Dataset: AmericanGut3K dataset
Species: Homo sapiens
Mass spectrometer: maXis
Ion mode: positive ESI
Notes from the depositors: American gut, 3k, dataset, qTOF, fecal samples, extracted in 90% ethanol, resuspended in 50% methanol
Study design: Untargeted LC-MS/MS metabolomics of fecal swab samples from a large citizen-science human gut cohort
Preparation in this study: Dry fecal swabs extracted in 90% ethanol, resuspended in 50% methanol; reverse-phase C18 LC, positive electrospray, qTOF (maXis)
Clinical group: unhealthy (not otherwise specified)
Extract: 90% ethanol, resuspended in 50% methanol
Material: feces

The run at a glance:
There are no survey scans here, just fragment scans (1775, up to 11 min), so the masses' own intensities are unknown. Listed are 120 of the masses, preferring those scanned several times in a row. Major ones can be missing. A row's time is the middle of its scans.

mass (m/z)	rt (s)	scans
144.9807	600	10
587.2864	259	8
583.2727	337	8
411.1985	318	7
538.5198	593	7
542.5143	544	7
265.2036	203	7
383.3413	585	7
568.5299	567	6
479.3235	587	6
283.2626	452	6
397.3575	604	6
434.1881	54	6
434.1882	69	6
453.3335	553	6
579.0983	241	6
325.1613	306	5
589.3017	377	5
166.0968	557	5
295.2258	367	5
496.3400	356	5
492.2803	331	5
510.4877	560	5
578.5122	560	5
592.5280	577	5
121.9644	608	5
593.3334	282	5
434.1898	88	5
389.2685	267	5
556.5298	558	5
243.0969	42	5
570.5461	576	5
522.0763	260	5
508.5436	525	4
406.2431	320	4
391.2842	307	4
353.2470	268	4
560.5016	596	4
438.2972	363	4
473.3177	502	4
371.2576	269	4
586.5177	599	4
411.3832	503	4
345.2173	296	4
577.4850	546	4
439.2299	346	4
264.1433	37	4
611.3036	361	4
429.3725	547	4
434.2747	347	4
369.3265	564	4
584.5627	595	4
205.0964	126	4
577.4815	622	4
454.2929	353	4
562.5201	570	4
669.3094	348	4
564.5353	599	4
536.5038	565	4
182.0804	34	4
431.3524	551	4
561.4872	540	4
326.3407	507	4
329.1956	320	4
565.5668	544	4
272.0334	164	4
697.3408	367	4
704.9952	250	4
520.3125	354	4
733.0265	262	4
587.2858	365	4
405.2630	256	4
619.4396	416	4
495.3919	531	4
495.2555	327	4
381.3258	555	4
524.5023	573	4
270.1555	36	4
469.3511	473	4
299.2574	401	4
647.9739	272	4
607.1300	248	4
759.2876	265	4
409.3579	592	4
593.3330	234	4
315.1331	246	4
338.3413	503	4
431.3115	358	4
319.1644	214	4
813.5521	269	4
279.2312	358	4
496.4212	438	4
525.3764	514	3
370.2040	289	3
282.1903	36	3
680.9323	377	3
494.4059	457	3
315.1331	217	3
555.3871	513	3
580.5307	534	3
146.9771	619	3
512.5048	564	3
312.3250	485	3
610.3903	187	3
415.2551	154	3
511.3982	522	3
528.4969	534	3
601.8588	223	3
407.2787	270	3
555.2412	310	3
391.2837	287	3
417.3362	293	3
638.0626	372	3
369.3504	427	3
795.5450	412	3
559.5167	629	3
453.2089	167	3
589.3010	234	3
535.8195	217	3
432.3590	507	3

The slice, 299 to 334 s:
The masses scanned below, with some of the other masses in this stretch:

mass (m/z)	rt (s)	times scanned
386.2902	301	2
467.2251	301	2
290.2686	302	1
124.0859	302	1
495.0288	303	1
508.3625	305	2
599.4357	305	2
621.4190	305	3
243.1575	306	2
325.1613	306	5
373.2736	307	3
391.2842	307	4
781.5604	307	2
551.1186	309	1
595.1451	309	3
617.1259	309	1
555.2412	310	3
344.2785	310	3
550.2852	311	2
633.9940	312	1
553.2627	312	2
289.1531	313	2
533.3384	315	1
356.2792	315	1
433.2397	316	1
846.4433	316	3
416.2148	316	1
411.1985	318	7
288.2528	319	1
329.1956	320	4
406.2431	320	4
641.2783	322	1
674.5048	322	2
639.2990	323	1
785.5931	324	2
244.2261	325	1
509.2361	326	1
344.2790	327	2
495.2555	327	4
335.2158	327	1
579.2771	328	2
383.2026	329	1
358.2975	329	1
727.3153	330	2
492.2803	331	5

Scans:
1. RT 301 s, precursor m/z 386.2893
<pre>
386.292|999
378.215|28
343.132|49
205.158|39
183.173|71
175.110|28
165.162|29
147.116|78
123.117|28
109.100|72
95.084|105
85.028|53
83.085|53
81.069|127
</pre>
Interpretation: Ion formula probably C21H40NO5+. Estimated probability 0.86.
Ranked candidates for C21H36O5 [M+NH4]+:
- Carboprost, CCCCCC(C)(O)C=CC1C(O)CC(O)C1CC=CCCCC(=O)O 17%
- none of these 83%

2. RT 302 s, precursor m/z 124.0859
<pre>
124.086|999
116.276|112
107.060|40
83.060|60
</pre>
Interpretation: Composition C6H10N3+; not identified further. A better scan would help confirm this.

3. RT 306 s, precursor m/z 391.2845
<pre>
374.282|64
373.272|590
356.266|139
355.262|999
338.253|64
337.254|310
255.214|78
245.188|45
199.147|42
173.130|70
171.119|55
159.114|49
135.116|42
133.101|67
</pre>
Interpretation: Composition C24H39O4+; not identified further. Estimated probability 1.00. Class: Steroids and steroid derivatives. Possibly formed in the source.

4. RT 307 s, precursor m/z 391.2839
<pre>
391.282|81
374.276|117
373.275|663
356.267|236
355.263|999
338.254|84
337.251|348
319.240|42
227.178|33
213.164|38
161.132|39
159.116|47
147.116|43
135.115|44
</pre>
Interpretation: Composition C24H39O4+; not identified further. Estimated probability 1.00. Class: Steroids and steroid derivatives. Possibly formed in the source.

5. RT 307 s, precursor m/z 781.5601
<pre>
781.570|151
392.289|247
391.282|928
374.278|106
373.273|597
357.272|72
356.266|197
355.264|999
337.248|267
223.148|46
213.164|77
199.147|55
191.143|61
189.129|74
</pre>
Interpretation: Composition C48H77O8+; not identified further. Estimated probability 1.00. Class: Steroids and steroid derivatives.

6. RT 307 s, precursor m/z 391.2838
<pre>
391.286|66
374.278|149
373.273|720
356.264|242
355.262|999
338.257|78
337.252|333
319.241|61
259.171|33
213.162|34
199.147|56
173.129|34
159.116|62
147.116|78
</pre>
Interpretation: Composition C24H39O4+; not identified further. Estimated probability 1.00. Class: Steroids and steroid derivatives. Possibly formed in the source.

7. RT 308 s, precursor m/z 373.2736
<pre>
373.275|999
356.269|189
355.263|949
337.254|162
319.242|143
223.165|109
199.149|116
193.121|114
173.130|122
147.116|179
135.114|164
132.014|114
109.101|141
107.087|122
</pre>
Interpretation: Composition C24H37O3+; not identified further. Estimated probability 0.99. Class: Steroids and steroid derivatives. Possibly formed in the source.

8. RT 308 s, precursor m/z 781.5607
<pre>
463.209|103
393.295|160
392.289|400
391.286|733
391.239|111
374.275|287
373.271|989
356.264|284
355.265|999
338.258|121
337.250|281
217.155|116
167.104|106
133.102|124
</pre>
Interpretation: Composition C48H77O8+; not identified further. Estimated probability 1.00. Class: Steroids and steroid derivatives.

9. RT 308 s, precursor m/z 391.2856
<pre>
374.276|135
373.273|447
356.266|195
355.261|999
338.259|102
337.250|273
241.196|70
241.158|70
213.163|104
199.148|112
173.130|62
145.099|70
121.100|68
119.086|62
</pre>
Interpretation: C24H38O4, [M+H]+: 3a,7k-chenodeoxy-cholic-acid or an isomer (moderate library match). CC(CCC(=O)O)C1CCC2C3C(=O)CC4CC(O)CCC4(C)C3CCC12C. (Lipids and lipid-like molecules / Steroids and steroid derivatives)

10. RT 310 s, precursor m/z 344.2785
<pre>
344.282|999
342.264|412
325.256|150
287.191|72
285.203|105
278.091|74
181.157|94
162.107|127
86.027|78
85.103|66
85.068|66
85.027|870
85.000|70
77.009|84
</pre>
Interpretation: Composition C19H38NO4+; not identified further. Estimated probability 0.93. Class: Fatty Acyls.

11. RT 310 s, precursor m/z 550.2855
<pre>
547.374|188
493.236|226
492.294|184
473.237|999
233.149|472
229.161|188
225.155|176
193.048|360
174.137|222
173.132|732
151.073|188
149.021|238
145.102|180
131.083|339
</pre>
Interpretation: Ion formula probably C25H44NO12+. A better scan would help confirm this.

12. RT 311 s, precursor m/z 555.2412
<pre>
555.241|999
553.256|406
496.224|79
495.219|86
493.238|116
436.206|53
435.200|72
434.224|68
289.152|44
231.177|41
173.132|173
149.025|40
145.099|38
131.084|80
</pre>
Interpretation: Ion formula probably C25H40NaO12+. Another ion of the same compound would help confirm this. Estimated probability 0.73.

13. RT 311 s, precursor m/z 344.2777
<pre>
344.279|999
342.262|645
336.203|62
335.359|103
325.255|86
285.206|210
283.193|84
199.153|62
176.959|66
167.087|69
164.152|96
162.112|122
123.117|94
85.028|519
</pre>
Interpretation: Ion formula probably C19H38NO4+.

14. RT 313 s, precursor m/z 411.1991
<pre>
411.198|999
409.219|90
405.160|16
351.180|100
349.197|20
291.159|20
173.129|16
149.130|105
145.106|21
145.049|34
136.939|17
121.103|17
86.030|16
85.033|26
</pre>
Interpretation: Ion formula probably C19H32NaO8+.

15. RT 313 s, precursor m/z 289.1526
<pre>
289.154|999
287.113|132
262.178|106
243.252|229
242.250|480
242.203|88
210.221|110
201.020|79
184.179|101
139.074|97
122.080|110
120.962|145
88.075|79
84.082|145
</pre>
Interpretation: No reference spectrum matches. No formula scored well. By mass alone: 122.080 C4H12NO3+, 88.075 C4H10NO+.

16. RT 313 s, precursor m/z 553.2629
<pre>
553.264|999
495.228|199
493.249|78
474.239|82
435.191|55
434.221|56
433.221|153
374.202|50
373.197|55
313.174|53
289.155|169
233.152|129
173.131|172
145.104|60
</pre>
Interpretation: Ion formula probably C26H42NaO11+. A better scan would help confirm this.

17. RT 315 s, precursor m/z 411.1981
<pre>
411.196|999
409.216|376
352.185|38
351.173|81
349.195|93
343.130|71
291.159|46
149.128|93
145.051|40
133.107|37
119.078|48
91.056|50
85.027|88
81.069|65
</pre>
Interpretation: Ion formula probably C19H32NaO8+.

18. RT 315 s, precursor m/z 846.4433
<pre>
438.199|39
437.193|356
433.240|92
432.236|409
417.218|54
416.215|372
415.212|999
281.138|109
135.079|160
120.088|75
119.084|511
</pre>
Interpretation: Ion formula probably C48H64NO12+. Another ion of the same compound would help confirm this. Estimated probability 0.69.

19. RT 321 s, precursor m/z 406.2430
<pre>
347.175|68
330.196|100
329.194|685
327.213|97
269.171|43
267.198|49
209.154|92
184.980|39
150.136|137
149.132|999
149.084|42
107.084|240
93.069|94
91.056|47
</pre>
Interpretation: Ion C19H36NO8+, likely [M+NH4]+ of C19H32O8; structure open. Estimated probability 0.95. Class: Carboxylic acids and derivatives.

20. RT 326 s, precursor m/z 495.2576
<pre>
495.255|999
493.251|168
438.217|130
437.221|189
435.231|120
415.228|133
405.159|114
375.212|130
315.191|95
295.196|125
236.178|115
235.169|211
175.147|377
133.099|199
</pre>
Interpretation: Ion formula probably C24H40NaO9+. A better scan would help confirm this. Estimated probability 0.79.

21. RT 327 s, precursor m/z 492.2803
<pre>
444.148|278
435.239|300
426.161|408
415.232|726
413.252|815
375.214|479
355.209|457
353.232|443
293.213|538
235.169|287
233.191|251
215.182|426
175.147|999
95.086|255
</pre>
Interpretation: Composition C23H42NO10+; not identified further. A better scan would help confirm this. Estimated probability 0.92.

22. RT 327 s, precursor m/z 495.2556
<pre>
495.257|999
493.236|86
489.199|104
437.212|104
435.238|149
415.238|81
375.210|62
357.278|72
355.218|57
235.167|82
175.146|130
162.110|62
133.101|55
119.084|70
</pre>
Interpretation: Ion formula probably C24H40NaO9+.

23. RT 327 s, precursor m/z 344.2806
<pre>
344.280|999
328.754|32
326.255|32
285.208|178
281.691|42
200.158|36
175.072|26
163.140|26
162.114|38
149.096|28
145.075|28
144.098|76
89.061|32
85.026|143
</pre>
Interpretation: Composition C19H38NO4+; not identified further.

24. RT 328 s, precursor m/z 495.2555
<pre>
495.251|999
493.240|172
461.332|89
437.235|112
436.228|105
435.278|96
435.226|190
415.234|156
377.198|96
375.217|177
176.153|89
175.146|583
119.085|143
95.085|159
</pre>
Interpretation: Ion formula probably C24H40NaO9+. A better scan would help confirm this. Estimated probability 0.75.

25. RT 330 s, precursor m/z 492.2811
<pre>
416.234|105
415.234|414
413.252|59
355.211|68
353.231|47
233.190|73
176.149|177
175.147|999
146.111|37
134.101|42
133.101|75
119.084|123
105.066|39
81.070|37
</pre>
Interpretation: Ion C23H42NO10+, likely [M+NH4]+ of C23H38O10; structure open. Estimated probability 0.84. Class: Carboxylic acids and derivatives.
Ranked candidates for C23H38O10 [M+NH4]+:
- (4,6,7,9-tetraacetyloxy-5-propyldecan-2-yl) acetate, CCCC(C(CC(C)OC(C)=O)OC(C)=O)C(OC(C)=O)C(CC(C)OC(C)=O)OC(C)=O 9%
- CCCC(CC(CC(CC(CC(C)OC(C)=O)OC(C)=O)OC(C)=O)OC(C)=O)OC(C)=O (in silico) 5%
- none of these 86%

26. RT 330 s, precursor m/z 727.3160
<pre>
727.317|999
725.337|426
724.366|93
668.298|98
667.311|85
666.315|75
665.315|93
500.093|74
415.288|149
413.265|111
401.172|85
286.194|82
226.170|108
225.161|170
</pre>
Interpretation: Ion formula probably C33H52NaO16+. Another ion of the same compound would help confirm this.

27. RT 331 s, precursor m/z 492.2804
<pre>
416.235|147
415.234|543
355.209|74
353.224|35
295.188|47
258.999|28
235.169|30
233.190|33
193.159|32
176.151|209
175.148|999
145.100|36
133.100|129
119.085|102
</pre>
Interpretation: Ion C23H42NO10+, likely [M+NH4]+ of C23H38O10; structure open. Estimated probability 0.85. Class: Carboxylic acids and derivatives.
Ranked candidates for C23H38O10 [M+NH4]+:
- (4,6,7,9-tetraacetyloxy-5-propyldecan-2-yl) acetate, CCCC(C(CC(C)OC(C)=O)OC(C)=O)C(OC(C)=O)C(CC(C)OC(C)=O)OC(C)=O 9%
- CCCC(CC(CC(CC(CC(C)OC(C)=O)OC(C)=O)OC(C)=O)OC(C)=O)OC(C)=O (in silico) 5%
- none of these 86%

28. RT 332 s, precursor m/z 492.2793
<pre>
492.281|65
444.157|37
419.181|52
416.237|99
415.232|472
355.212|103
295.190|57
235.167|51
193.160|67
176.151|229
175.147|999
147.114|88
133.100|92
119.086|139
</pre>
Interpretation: Ion C23H42NO10+, likely [M+NH4]+ of C23H38O10; structure open. Estimated probability 0.84. Class: Carboxylic acids and derivatives.
Ranked candidates for C23H38O10 [M+NH4]+:
- (4,6,7,9-tetraacetyloxy-5-propyldecan-2-yl) acetate, CCCC(C(CC(C)OC(C)=O)OC(C)=O)C(OC(C)=O)C(CC(C)OC(C)=O)OC(C)=O 9%
- CCCC(CC(CC(CC(CC(C)OC(C)=O)OC(C)=O)OC(C)=O)OC(C)=O)OC(C)=O (in silico) 5%
- none of these 86%

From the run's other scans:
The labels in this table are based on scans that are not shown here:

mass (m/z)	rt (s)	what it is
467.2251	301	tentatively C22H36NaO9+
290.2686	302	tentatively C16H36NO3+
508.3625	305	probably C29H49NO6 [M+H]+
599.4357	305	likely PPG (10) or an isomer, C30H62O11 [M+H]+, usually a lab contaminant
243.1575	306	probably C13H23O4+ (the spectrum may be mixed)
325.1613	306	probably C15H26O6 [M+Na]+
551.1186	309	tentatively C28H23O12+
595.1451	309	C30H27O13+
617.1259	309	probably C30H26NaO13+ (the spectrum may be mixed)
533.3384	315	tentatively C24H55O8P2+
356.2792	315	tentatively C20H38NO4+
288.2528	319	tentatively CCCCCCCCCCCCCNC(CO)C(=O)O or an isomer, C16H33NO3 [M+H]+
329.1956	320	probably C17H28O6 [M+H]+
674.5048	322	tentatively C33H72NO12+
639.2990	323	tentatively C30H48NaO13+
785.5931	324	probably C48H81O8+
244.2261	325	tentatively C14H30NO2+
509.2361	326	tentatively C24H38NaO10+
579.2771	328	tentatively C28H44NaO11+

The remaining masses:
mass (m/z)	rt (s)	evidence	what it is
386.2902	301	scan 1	tentatively C21H40NO5+
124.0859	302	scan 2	probably C6H10N3+
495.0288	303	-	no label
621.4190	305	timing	probably [M+Na]+ of the molecule that gives 599.4357 (likely PPG (10) or an isomer), usually a lab contaminant
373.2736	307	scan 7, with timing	probably [M+H-H2O]+ of the molecule that gives 391.2842 (tentatively 3a,7k-chenodeoxy-cholic-acid or an isomer)
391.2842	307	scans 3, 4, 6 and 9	tentatively 3a,7k-chenodeoxy-cholic-acid or an isomer, C24H38O4 [M+H]+
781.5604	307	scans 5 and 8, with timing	probably [2M+H]+ of the molecule that gives 391.2842 (tentatively 3a,7k-chenodeoxy-cholic-acid or an isomer)
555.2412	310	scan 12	tentatively C25H40NaO12+
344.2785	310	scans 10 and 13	C19H38NO4+
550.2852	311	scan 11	tentatively C25H44NO12+
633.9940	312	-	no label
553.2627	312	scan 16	tentatively C26H42NaO11+
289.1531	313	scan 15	no label
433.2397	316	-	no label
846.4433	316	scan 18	tentatively C48H64NO12+
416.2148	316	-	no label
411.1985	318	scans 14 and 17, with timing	probably [M+Na]+ of the molecule that gives 406.2431 (C19H32O8)
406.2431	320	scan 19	probably C19H32O8 [M+NH4]+
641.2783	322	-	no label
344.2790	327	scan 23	probably C19H38NO4+
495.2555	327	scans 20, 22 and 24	tentatively C24H40NaO9+
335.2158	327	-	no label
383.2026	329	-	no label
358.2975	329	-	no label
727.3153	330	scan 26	tentatively C33H52NaO16+
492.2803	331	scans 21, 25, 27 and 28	probably C23H38O10 [M+NH4]+

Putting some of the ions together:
- At 305 s, 2 masses probably come from one molecule, likely PPG (10) or an isomer (C30H62O11), usually a lab contaminant: 599.4357 [M+H]+ and 621.4190 [M+Na]+.
- At 307 s, 3 masses probably come from one molecule, tentatively 3a,7k-chenodeoxy-cholic-acid or an isomer (C24H38O4): 391.2842 [M+H]+, 373.2736 [M+H-H2O]+ and 781.5604 [2M+H]+.
- At 320 s, 2 masses probably come from one molecule, C19H32O8: 406.2431 [M+NH4]+ and 411.1985 [M+Na]+.